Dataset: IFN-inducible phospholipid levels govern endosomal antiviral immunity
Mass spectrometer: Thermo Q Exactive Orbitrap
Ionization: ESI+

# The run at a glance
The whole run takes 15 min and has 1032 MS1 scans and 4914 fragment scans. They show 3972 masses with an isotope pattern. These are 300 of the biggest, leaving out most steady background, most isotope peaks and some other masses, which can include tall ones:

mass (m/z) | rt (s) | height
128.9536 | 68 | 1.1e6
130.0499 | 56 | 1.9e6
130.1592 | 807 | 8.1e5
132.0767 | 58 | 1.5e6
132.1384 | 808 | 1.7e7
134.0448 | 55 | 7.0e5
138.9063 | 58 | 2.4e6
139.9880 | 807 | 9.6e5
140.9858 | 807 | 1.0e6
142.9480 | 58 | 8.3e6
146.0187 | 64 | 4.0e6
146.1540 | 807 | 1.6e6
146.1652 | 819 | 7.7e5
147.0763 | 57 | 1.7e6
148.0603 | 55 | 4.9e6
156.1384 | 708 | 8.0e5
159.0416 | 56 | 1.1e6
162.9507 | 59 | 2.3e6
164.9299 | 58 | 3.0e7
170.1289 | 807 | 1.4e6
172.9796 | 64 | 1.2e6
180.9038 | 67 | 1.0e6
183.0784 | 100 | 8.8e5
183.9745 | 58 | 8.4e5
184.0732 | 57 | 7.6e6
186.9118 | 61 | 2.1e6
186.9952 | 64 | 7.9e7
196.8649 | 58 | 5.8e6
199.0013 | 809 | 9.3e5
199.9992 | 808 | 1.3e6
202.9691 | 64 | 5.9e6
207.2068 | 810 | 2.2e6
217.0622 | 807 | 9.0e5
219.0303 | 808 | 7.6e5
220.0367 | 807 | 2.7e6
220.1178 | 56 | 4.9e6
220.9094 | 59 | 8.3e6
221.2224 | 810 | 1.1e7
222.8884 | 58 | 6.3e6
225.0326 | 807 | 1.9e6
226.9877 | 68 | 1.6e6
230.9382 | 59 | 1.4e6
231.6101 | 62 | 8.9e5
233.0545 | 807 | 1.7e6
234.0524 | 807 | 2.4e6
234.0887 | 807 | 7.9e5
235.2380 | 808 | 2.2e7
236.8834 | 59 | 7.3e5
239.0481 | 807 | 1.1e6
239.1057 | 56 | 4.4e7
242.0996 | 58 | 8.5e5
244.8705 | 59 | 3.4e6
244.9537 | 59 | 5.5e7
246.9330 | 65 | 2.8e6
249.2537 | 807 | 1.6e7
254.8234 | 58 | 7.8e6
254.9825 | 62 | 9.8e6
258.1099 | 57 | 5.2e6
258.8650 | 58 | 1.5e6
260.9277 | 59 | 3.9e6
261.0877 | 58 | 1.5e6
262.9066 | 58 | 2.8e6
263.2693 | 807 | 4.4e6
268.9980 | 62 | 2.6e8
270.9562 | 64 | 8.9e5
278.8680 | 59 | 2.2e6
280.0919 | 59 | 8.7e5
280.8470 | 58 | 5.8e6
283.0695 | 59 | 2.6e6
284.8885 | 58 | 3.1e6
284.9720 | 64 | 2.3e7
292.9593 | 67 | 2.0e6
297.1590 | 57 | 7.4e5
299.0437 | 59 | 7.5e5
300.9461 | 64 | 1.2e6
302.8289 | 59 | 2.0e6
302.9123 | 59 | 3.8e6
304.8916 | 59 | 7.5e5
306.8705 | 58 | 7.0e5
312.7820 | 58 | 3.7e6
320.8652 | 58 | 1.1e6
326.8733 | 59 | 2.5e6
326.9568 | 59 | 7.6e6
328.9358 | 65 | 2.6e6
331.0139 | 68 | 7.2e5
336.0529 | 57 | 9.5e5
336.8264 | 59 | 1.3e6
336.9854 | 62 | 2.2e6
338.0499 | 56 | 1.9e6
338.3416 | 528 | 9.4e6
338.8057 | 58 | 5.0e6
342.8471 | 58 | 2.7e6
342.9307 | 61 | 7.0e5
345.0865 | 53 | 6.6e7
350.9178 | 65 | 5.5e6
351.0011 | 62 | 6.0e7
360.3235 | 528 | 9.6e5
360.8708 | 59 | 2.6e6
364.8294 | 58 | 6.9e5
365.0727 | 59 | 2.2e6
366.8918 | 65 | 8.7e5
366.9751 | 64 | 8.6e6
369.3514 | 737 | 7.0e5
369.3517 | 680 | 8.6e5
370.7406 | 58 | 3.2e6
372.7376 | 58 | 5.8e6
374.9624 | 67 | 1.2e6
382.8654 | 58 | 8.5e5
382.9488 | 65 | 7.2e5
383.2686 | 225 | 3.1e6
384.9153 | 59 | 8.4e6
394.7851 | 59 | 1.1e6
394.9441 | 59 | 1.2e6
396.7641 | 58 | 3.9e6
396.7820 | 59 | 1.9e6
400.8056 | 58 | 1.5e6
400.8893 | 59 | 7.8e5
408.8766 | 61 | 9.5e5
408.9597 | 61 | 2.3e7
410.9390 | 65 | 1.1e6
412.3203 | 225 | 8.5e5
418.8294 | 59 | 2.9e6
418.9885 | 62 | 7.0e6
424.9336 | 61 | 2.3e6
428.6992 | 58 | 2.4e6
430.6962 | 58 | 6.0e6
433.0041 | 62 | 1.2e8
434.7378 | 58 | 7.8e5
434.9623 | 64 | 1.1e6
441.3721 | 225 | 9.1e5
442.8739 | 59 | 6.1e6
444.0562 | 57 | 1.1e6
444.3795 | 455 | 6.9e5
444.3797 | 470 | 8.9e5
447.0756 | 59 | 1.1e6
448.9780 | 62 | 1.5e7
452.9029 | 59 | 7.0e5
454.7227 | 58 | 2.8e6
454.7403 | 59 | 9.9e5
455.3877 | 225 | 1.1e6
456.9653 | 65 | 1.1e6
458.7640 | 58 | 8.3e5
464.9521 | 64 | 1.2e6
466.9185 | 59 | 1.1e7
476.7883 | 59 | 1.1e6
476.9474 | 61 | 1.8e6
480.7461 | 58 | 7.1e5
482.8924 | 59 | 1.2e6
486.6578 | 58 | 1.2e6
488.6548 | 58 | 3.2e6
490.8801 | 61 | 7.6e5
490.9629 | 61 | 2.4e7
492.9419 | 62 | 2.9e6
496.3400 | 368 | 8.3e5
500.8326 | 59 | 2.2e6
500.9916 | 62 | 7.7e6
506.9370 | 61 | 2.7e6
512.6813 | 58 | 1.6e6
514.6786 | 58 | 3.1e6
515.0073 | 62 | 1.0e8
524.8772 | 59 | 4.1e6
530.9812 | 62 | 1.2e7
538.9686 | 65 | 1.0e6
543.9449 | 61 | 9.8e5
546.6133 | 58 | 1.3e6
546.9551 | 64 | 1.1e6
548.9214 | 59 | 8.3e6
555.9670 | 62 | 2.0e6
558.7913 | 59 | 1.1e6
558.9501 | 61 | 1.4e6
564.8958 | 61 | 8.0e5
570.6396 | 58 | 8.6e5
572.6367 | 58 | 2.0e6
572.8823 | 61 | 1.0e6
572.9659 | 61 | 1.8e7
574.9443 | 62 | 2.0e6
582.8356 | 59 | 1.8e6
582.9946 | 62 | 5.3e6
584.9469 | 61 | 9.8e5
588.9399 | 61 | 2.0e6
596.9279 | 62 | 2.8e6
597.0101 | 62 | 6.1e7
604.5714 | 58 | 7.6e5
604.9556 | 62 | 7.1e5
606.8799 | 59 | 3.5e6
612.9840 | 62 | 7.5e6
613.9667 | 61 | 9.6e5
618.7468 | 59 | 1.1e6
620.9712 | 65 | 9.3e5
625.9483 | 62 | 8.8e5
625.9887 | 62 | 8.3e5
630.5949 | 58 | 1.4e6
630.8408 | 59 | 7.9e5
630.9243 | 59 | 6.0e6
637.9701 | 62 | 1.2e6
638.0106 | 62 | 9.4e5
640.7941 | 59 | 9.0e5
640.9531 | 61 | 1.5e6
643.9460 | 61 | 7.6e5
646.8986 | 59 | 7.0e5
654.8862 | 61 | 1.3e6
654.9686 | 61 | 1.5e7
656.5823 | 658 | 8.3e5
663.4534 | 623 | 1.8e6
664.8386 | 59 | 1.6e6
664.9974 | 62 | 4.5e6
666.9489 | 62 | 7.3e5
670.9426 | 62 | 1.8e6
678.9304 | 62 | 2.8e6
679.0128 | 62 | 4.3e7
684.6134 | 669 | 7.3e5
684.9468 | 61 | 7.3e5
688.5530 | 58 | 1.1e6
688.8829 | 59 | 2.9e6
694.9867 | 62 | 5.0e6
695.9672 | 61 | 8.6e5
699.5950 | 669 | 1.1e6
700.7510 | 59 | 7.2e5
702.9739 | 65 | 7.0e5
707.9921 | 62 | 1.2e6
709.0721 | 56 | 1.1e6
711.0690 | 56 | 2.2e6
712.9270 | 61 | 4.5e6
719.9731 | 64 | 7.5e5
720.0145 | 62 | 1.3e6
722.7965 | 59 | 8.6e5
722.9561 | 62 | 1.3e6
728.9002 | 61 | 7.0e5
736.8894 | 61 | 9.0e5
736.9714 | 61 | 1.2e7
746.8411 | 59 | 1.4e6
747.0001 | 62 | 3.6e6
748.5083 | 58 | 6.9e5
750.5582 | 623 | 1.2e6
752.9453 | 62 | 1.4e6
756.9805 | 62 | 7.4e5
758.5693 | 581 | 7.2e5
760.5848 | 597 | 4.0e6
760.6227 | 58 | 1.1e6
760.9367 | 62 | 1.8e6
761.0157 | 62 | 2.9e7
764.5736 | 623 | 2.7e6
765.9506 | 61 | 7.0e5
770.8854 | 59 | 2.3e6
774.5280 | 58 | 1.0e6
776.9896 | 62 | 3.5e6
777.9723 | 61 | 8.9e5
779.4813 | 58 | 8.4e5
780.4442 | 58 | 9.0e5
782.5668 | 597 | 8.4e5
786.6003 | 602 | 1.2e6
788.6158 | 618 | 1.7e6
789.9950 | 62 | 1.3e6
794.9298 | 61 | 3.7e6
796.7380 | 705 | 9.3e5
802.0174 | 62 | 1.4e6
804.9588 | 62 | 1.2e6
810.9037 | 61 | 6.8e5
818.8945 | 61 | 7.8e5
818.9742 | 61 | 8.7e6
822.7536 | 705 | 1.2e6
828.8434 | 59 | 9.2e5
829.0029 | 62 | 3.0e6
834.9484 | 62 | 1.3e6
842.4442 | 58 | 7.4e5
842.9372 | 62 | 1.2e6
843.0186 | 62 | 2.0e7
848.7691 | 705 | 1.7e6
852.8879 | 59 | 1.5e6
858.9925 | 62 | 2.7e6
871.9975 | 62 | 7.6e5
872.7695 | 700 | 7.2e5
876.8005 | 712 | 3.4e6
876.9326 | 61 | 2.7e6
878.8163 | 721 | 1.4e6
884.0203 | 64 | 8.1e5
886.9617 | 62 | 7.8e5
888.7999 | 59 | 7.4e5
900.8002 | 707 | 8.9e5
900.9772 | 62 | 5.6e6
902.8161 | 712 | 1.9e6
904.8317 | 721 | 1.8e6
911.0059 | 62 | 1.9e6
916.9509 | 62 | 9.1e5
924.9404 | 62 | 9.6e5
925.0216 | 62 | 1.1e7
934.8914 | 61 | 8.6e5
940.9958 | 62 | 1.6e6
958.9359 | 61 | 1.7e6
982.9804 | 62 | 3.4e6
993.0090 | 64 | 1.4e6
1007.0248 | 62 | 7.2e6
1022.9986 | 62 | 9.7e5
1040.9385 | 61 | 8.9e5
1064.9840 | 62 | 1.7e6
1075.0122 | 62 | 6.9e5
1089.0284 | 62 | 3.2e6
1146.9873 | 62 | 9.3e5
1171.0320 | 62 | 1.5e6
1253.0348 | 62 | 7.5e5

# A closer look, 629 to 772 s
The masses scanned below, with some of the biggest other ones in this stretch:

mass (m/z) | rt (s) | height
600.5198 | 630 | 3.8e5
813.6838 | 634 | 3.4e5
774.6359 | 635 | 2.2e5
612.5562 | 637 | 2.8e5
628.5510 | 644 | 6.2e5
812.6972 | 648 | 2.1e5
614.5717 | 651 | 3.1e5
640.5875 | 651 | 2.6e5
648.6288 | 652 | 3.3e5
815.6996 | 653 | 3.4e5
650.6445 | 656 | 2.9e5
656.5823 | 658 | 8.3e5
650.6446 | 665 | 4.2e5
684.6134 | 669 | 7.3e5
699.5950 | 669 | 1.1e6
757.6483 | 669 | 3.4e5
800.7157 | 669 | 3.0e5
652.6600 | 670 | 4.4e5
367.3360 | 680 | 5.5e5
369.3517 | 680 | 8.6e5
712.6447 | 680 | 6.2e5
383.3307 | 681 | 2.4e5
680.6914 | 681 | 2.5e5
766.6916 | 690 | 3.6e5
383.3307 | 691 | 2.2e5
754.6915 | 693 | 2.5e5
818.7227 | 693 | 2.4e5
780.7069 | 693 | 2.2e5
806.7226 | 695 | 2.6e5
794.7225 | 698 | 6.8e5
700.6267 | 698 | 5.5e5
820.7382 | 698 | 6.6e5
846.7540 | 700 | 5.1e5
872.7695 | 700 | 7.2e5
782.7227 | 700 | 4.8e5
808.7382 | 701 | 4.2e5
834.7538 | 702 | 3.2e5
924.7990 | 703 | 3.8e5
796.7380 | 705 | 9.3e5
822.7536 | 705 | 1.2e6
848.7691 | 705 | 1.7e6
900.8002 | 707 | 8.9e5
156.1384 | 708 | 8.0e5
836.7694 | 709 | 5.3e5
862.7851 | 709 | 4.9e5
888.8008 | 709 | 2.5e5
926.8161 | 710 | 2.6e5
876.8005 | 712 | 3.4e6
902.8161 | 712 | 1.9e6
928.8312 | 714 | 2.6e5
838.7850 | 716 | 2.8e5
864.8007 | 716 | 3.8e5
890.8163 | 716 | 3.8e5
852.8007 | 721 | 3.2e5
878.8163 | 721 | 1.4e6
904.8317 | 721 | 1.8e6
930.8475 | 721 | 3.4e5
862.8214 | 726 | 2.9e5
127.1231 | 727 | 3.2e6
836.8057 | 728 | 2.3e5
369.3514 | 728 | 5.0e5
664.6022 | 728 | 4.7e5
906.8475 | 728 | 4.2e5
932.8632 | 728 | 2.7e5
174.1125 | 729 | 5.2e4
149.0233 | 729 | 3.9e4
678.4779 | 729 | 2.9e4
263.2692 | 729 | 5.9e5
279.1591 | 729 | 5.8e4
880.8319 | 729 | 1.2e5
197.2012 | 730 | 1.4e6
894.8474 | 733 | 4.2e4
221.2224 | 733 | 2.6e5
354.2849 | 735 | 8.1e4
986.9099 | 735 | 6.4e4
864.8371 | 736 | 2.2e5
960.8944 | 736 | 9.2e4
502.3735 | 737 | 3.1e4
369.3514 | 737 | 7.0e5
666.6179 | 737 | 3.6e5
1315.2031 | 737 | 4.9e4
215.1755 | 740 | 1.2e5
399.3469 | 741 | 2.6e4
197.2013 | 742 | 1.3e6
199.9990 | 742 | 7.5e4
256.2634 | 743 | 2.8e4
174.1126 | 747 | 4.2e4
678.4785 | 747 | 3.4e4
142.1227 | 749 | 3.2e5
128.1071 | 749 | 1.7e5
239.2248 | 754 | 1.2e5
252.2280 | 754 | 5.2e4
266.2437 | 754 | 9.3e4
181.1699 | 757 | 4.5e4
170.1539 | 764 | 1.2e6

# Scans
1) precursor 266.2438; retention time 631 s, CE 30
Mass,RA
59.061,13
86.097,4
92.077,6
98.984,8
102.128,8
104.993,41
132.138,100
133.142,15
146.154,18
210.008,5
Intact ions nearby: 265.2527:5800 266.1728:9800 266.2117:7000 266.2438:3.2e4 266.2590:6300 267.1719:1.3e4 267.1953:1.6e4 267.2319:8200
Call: Low-mass fragments fit 132.138 C7H18NO+, 102.128 C6H16N+.

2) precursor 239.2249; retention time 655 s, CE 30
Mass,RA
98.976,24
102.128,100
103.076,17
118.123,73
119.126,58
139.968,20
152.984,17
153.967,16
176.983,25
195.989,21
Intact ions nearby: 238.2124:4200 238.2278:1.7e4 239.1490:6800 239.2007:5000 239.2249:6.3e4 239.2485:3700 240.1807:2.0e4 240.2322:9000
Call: Low-mass fragments fit 102.128 C6H16N+.

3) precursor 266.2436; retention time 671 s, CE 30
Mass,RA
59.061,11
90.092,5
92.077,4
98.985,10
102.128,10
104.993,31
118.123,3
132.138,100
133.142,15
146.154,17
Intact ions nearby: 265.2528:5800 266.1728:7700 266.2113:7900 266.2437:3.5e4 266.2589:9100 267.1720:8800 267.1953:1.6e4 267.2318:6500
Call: Low-mass fragments fit 146.154 C8H20NO+, 132.138 C7H18NO+, 102.128 C6H16N+, 90.092 C4H12NO+.

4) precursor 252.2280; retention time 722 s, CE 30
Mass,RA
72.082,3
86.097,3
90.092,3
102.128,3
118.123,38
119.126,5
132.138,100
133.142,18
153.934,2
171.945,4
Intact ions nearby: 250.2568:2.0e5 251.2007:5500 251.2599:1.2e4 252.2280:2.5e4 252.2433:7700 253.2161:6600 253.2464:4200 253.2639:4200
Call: Low-mass fragments fit 132.138 C7H18NO+, 118.123 C6H16NO+.

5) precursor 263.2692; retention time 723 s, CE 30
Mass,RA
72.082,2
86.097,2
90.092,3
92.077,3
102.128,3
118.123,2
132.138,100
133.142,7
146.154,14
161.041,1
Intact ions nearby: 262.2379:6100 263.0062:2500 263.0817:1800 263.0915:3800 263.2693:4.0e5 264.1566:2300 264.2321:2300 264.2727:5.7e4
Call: C14H35N2O2+; most likely C7H17NO as [2M+H]+. No structure assigned. Likely class: Organonitrogen compounds. This ion alone may not settle the call.
Peak assignments:
132.138 = C7H18NO+ loss of C7H17NO
146.154 = C8H20NO+ loss of C6H15NO

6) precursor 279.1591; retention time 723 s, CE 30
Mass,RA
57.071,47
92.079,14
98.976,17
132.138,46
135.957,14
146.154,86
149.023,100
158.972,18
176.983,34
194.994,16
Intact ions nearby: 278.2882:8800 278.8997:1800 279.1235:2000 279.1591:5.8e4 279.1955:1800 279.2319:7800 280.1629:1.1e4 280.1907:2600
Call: Tentatively Dibutyl phthalate, CCCCOC(=O)c1ccccc1C(=O)OCCCC or a related isomer (C16H22O4, [M+H]+). Some main peaks are unassigned, so the spectrum may be mixed.

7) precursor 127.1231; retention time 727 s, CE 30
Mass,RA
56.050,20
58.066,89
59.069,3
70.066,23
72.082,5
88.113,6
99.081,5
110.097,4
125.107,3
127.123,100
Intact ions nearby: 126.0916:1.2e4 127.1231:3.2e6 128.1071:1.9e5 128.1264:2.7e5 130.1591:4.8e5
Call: C7H15N2+; most likely C7H14N2 as [M+H]+. No structure assigned.
Peak assignments:
56.050 = C3H6N+ loss of C4H9N
58.066 = C3H8N+ loss of C4H7N
70.066 = C4H8N+ loss of C3H7N
72.082 = C4H10N+ loss of C3H5N
88.113 = C5H14N+ loss of C2HN
110.097 = C7H12N+ loss of NH3
127.123 = precursor

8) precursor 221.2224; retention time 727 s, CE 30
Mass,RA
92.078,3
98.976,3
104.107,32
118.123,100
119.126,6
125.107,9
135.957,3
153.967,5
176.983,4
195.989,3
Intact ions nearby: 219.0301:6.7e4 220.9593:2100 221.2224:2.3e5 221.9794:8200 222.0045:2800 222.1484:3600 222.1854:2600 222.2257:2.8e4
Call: Low-mass fragments fit 118.123 C6H16NO+, 104.107 C5H14NO+. Often a marker: 104.107 (choline); isomers are possible.

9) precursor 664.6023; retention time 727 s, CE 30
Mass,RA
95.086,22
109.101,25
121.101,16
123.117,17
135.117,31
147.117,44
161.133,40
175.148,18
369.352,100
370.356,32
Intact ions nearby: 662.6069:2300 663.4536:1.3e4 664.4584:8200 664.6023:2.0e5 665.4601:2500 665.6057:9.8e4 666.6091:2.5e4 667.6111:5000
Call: Fragments are those of a cholesteryl ester. Mass fits CE 18:3, C45H74O2, as [M+NH4]+.
Peak assignments:
95.086 = C7H11+
109.101 = C8H13+
121.101 = C9H13+
123.117 = C9H15+
135.117 = C10H15+
147.117 = C11H15+
161.133 = C12H17+
175.148 = C13H19+
369.352 = C27H45+

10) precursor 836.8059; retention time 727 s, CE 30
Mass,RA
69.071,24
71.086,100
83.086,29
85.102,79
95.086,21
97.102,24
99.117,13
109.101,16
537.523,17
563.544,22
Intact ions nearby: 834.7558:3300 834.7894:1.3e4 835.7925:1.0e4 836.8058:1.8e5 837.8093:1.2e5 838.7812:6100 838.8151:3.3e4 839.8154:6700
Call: C53H106NO5+; most likely C53H102O5 as [M+NH4]+. No structure assigned.
Peak assignments:
69.071 = C5H9+
71.086 = C5H11+
83.086 = C6H11+
85.102 = C6H13+
95.086 = C7H11+
97.102 = C7H13+
99.117 = C7H15+
109.101 = C8H13+

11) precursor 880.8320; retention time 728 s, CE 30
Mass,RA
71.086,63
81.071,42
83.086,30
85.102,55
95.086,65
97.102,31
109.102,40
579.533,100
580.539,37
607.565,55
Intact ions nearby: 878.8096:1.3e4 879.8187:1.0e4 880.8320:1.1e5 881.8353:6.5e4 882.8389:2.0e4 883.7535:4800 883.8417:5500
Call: [M+NH4]+ of TG 52:0, C55H106O6 (rule-based lipid annotation).
Peak assignments:
71.086 = C5H11+
81.071 = C6H9+
83.086 = C6H11+
85.102 = C6H13+
95.086 = C7H11+
97.102 = C7H13+
109.102 = C8H13+

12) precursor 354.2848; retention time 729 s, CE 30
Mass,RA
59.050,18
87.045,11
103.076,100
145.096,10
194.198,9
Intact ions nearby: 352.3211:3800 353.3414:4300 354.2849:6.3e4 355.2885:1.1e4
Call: C17H40NO6+; most likely C17H36O6 as [M+NH4]+. No structure assigned. Likely class: Organooxygen compounds. A better scan would help confirm this.
Chance of each structure for C17H36O6 [M+NH4]+:
CCCCOCCOCCOCOCCOCCOCCCC 38%
not listed 62%
Peak assignments:
59.050 = C3H7O+
87.045 = C4H7O2+
103.076 = C5H11O2+

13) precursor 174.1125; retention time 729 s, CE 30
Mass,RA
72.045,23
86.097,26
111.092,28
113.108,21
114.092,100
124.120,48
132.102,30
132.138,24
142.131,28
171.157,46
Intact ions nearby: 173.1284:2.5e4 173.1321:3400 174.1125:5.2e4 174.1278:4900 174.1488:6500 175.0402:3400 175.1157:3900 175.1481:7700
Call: C8H16NO3+; most likely C8H15NO3 as [M+H]+. No structure assigned.

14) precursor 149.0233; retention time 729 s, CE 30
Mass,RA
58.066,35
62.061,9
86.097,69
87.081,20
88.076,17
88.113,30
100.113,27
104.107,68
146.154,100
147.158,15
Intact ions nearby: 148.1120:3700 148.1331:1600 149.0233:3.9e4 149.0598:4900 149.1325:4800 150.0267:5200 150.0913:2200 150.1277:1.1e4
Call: No annotation.

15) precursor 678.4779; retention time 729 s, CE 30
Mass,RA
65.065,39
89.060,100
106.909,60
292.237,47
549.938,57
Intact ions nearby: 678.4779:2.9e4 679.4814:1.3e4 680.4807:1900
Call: Ion formula probably C35H68NO11+. A better scan would help confirm this. Some main peaks are unassigned, so the spectrum may be mixed.

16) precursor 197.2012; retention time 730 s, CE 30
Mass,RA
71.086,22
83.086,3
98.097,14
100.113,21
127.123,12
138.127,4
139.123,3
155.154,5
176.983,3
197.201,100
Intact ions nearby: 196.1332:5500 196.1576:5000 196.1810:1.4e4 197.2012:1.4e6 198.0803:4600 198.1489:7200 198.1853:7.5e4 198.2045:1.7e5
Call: C12H25N2+; most likely C12H24N2 as [M+H]+. No structure assigned.
Peak assignments:
71.086 = C5H11+ loss of C7H14N2
83.086 = C6H11+ loss of C6H14N2
98.097 = C6H12N+ loss of C6H13N
100.113 = C6H14N+ loss of C6H11N
127.123 = C7H15N2+ loss of C5H10
138.127 = C9H16N+ loss of C3H9N
139.123 = C8H15N2+ loss of C4H10
155.154 = C9H19N2+ loss of C3H6
197.201 = precursor

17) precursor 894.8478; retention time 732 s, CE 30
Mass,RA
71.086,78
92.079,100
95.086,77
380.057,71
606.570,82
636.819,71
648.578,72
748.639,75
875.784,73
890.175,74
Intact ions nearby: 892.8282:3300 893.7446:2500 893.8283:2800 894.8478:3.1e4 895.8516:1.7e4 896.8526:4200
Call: Ion formula probably C56H112NO6+. Some main peaks are unassigned, so the spectrum may be mixed.

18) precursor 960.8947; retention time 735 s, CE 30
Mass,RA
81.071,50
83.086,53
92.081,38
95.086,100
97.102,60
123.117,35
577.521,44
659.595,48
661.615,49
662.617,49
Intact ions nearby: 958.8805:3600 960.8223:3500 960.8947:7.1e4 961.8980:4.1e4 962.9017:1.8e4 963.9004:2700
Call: Ion formula probably C61H118NO6+.
Peak assignments:
81.071 = C6H9+
83.086 = C6H11+
95.086 = C7H11+
97.102 = C7H13+
123.117 = C9H15+
577.521 = C37H69O4+
661.615 = C43H81O4+

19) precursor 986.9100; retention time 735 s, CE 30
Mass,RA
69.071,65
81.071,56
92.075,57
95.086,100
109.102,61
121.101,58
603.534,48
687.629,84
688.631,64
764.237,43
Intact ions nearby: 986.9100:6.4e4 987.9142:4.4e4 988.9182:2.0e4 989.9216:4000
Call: [M+NH4]+ of TG 60:3, C63H116O6 (rule-based lipid annotation).
Peak assignments:
69.071 = C5H9+
81.071 = C6H9+
95.086 = C7H11+
109.102 = C8H13+
121.101 = C9H13+
687.629 = C45H83O4+

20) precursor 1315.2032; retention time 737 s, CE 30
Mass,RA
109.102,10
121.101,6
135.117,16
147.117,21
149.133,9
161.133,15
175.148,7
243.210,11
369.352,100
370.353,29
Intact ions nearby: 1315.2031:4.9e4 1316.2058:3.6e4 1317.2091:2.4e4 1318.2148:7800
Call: Lipid CE 18:2 (C45H76O2, [2M+NH4]+); chains and positions are not fixed. This ion alone may not settle the call.
Peak assignments:
109.102 = C8H13+
121.101 = C9H13+
135.117 = C10H15+
147.117 = C11H15+
149.133 = C11H17+
161.133 = C12H17+
175.148 = C13H19+
369.352 = C27H45+

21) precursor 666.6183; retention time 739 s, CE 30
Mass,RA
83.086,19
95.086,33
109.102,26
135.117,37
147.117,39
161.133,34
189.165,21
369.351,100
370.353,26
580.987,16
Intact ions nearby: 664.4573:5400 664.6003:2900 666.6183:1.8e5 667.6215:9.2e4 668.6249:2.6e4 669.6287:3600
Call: Appears at about the same time as scan 20, and the two masses fit one molecule, C45H76O2, as [2M+NH4]+ there and [M+NH4]+ here. Fragments are those of a cholesteryl ester. Mass fits CE 18:2, C45H76O2, as [M+NH4]+.
Peak assignments:
83.086 = C6H11+
95.086 = C7H11+
109.102 = C8H13+
135.117 = C10H15+
147.117 = C11H15+
161.133 = C12H17+
189.165 = C14H21+

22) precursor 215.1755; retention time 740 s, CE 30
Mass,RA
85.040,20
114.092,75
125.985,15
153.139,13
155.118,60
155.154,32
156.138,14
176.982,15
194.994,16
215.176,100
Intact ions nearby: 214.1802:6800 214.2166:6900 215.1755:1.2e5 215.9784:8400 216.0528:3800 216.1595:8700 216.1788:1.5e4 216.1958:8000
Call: C11H23N2O2+; most likely C11H22N2O2 as [M+H]+. No structure assigned.
Chance of each structure for C11H22N2O2 [M+H]+:
CC(=O)CC(C)NCCCCNC(C)=O 11%
N-(4-acetamidobutyl)pentanamide, CCCCC(=O)NCCCCNC(C)=O (in silico) 6%
not listed 83%
Peak assignments:
85.040 = C3H5N2O+ loss of C8H18O
114.092 = C6H12NO+ loss of C5H11NO
153.139 = C9H17N2+ loss of C2H6O2
155.118 = C8H15N2O+ loss of C3H8O
155.154 = C9H19N2+ loss of C2H4O2
215.176 = precursor

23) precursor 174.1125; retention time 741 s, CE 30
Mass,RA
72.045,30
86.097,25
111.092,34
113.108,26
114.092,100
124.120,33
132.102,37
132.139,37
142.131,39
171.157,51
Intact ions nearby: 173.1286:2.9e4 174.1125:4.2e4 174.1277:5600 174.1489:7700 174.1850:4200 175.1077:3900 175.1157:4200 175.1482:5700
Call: C8H16NO3+; most likely C8H15NO3 as [M+H]+. No structure assigned.
Peak assignments:
72.045 = C3H6NO+ loss of C5H10O2
86.097 = C5H12N+ loss of C3H4O3
114.092 = C6H12NO+ loss of C2H4O2
132.102 = C6H14NO2+ loss of C2H2O

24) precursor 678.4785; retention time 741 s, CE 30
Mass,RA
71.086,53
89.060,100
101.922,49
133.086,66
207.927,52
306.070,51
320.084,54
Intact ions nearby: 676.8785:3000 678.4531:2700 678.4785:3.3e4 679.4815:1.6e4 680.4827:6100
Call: Tentatively CCCCCCCCCc1ccc(OCCOCCOCCOCCOCCOCCOCCOCCOCCOCCO)cc1 (C35H64O11, [M+NH4]+).
Chance of each structure for C35H64O11 [M+NH4]+:
CCCCCCCCCc1ccc(OCCOCCOCCOCCOCCOCCOCCOCCOCCOCCO)cc1 57%
not listed 43%
Peak assignments:
71.086 = C5H11+
89.060 = C4H9O2+
133.086 = C6H13O3+

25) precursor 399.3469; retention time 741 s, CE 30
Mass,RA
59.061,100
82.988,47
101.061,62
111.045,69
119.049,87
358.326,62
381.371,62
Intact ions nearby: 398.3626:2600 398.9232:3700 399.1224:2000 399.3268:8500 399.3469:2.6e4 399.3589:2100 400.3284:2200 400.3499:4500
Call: Ion formula probably C24H47O4+. A better scan would help confirm this. Some main peaks are unassigned, so the spectrum may be mixed.

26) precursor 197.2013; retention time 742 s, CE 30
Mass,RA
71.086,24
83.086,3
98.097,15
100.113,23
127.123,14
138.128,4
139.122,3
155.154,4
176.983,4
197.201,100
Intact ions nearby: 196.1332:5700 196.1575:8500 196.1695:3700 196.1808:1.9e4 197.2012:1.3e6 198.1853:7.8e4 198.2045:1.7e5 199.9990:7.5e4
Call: C12H25N2+; most likely C12H24N2 as [M+H]+. No structure assigned.
Peak assignments:
71.086 = C5H11+ loss of C7H14N2
83.086 = C6H11+ loss of C6H14N2
98.097 = C6H12N+ loss of C6H13N
100.113 = C6H14N+ loss of C6H11N
127.123 = C7H15N2+ loss of C5H10
138.128 = C9H16N+ loss of C3H9N
155.154 = C9H19N2+ loss of C3H6
197.201 = precursor

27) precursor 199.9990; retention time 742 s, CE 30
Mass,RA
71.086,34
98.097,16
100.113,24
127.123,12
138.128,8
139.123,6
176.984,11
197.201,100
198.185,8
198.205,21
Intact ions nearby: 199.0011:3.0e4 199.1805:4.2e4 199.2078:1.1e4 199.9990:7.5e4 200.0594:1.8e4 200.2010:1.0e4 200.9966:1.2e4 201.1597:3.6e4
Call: No annotation. The spectrum may be mixed.

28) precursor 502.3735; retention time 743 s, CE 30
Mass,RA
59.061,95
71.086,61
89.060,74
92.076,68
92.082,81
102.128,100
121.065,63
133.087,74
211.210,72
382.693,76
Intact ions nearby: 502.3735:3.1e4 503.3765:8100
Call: Ion formula probably C27H52NO7+. Some main peaks are unassigned, so the spectrum may be mixed.

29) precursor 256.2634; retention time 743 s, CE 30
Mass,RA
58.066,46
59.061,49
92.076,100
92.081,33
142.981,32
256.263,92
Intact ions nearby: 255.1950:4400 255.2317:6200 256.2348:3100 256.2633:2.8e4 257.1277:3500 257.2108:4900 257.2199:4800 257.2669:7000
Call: Ion formula probably C16H34NO+. Some main peaks are unassigned, so the spectrum may be mixed.

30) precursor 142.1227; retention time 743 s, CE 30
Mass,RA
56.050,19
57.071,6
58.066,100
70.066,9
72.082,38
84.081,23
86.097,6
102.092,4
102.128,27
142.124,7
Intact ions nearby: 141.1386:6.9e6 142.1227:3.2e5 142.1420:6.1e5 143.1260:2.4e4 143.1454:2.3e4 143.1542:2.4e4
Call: C8H16NO+; most likely C8H15NO as [M+H]+. No structure assigned. The spectrum may be mixed.
Peak assignments:
56.050 = C3H6N+ loss of C5H10O
57.071 = C4H9+ loss of C4H7NO
58.066 = C3H8N+ loss of C5H8O
70.066 = C4H8N+ loss of C4H8O
72.082 = C4H10N+ loss of C4H6O
84.081 = C5H10N+ loss of C3H6O
86.097 = C5H12N+ loss of C3H4O
102.092 = C5H12NO+ loss of C3H4
142.124 = precursor

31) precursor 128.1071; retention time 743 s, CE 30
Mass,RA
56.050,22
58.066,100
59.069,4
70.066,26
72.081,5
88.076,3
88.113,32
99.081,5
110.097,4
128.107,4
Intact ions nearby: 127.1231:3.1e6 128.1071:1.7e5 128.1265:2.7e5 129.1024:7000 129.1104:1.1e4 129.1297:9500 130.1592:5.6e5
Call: C7H14NO+; most likely C7H13NO as [M+H]+. No structure assigned. The spectrum may be mixed.
Peak assignments:
56.050 = C3H6N+ loss of C4H8O
58.066 = C3H8N+ loss of C4H6O
70.066 = C4H8N+ loss of C3H6O
72.081 = C4H10N+ loss of C3H4O
99.081 = C6H11O+ loss of CH3N
128.107 = precursor

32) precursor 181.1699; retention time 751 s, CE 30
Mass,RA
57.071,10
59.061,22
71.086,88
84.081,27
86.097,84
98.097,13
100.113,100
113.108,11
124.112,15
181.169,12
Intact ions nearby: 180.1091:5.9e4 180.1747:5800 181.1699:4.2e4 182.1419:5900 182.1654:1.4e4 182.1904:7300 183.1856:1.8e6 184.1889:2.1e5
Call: The ion is C11H21N2+.
Peak assignments:
57.071 = C4H9+ loss of C7H12N2
59.061 = C2H7N2+ loss of C9H14
71.086 = C5H11+ loss of C6H10N2
84.081 = C5H10N+ loss of C6H11N
86.097 = C5H12N+ loss of C6H9N
98.097 = C6H12N+ loss of C5H9N
100.113 = C6H14N+ loss of C5H7N
113.108 = C6H13N2+ loss of C5H8
124.112 = C8H14N+ loss of C3H7N
181.169 = precursor

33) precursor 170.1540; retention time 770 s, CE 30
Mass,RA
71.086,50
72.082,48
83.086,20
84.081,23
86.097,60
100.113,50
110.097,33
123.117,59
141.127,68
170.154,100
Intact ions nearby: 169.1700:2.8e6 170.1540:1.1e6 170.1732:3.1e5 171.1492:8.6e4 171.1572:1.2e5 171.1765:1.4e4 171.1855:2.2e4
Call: C10H20NO+; most likely C10H19NO as [M+H]+. No structure assigned.
Peak assignments:
71.086 = C5H11+ loss of C5H9NO
72.082 = C4H10N+ loss of C6H10O
83.086 = C6H11+ loss of C4H9NO
84.081 = C5H10N+ loss of C5H10O
86.097 = C5H12N+ loss of C5H8O
100.113 = C6H14N+ loss of C4H6O
110.097 = C7H12N+ loss of C3H8O
123.117 = C9H15+ loss of CH5NO
141.127 = C9H17O+ loss of CH3N
170.154 = precursor

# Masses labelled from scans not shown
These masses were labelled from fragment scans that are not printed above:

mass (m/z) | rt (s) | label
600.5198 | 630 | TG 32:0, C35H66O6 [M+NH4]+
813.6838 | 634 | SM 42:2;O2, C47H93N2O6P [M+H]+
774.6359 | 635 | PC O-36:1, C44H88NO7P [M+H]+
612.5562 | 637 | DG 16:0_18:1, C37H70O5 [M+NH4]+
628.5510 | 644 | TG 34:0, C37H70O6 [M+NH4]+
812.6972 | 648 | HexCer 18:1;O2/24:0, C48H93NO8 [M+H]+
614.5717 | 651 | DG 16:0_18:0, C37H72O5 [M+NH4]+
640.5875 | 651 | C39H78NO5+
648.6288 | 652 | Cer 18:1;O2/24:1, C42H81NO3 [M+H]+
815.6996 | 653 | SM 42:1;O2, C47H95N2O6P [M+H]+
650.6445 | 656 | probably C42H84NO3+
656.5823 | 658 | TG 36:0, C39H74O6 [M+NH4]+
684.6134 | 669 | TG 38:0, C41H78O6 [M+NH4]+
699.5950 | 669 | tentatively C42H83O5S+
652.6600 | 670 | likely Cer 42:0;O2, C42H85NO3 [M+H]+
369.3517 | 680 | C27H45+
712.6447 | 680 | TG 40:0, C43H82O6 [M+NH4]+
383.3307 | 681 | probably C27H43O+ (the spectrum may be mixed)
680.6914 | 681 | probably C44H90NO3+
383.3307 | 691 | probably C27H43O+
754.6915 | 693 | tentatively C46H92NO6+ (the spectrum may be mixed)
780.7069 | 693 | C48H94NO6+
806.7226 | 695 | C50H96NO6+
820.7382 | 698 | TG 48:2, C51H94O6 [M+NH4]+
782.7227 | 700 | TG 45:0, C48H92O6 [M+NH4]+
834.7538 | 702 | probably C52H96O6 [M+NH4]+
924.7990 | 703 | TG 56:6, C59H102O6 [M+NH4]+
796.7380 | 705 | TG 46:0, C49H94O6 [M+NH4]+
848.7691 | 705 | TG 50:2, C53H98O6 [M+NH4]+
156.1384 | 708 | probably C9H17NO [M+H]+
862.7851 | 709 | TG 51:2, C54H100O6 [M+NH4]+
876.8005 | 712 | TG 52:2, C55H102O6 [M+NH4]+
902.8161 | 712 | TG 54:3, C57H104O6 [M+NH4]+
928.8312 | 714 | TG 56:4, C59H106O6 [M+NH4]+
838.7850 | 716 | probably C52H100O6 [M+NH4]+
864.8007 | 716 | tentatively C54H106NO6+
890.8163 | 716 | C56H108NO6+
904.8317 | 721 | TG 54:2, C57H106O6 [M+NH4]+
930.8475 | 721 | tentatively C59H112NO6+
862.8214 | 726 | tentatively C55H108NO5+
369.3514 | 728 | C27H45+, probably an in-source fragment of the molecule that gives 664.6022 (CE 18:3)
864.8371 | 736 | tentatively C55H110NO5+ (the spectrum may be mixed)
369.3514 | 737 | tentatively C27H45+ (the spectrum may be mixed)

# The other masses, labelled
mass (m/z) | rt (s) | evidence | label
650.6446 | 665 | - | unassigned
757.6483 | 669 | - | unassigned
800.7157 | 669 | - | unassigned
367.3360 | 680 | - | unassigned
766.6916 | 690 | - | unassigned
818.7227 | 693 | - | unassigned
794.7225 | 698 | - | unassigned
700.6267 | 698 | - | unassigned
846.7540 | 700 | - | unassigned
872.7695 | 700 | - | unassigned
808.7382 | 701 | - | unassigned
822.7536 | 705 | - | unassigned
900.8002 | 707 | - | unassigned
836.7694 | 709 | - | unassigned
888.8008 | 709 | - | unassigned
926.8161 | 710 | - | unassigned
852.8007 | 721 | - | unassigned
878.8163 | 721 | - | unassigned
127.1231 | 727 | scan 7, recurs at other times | probably C7H14N2 [M+H]+ (perhaps background, or a peak's tail)
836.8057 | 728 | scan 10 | probably C53H102O5 [M+NH4]+
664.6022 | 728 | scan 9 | CE 18:3, C45H74O2 [M+NH4]+
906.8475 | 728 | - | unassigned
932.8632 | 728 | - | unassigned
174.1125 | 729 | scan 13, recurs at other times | probably C8H15NO3 [M+H]+ (perhaps background, or a peak's tail)
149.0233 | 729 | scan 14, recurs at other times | unassigned (perhaps background, or a peak's tail)
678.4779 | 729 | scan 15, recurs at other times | tentatively C35H68NO11+ (the spectrum may be mixed) (perhaps background, or a peak's tail)
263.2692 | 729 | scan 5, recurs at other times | probably C7H17NO [2M+H]+ (perhaps background, or a peak's tail)
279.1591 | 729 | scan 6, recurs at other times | tentatively Dibutyl phthalate or an isomer, C16H22O4 [M+H]+ (the spectrum may be mixed), usually a lab contaminant (perhaps background, or a peak's tail)
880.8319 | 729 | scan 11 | TG 52:0, C55H106O6 [M+NH4]+
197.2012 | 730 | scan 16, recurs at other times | probably C12H24N2 [M+H]+ (perhaps background, or a peak's tail)
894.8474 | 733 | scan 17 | tentatively C56H112NO6+ (the spectrum may be mixed)
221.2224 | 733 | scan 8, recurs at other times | unassigned (perhaps background, or a peak's tail)
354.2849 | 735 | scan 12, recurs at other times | probably C17H36O6 [M+NH4]+ (perhaps background, or a peak's tail)
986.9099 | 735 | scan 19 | TG 60:3, C63H116O6 [M+NH4]+
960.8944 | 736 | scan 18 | tentatively C61H118NO6+
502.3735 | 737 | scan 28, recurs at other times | tentatively C27H52NO7+ (the spectrum may be mixed) (perhaps background, or a peak's tail)
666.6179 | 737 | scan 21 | CE 18:2, C45H76O2 [M+NH4]+
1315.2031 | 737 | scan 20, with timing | probably [2M+NH4]+ of the molecule that gives 666.6179 (CE 18:2)
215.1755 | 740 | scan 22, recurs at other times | probably C11H22N2O2 [M+H]+ (perhaps background, or a peak's tail)
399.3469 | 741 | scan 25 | tentatively C24H47O4+ (the spectrum may be mixed)
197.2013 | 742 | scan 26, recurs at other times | probably C12H24N2 [M+H]+ (perhaps background, or a peak's tail)
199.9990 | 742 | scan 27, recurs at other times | unassigned (perhaps background, or a peak's tail)
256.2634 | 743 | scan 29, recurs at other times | tentatively C16H34NO+ (the spectrum may be mixed) (perhaps background, or a peak's tail)
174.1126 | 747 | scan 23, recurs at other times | probably C8H15NO3 [M+H]+ (perhaps background, or a peak's tail)
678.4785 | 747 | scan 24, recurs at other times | tentatively CCCCCCCCCc1ccc(OCCOCCOCCOCCOCCOCCOCCOCCOCCOCCO)cc1, C35H64O11 [M+NH4]+, usually a lab contaminant (perhaps background, or a peak's tail)
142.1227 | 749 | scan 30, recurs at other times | probably C8H15NO [M+H]+ (the spectrum may be mixed) (perhaps background, or a peak's tail)
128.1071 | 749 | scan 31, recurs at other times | probably C7H13NO [M+H]+ (the spectrum may be mixed) (perhaps background, or a peak's tail)
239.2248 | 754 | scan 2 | unassigned
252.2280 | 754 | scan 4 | unassigned
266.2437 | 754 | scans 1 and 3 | unassigned
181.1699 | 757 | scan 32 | C11H21N2+
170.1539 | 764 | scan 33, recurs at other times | probably C10H19NO [M+H]+ (perhaps background, or a peak's tail)

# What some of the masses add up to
- At 728 s, 2 masses probably come from one molecule, CE 18:3 (C45H74O2): 664.6022 [M+NH4]+ and 369.3514 fragment.
- At 737 s, 2 masses probably come from one molecule, CE 18:2 (C45H76O2): 666.6179 [M+NH4]+ and 1315.2031 [2M+NH4]+.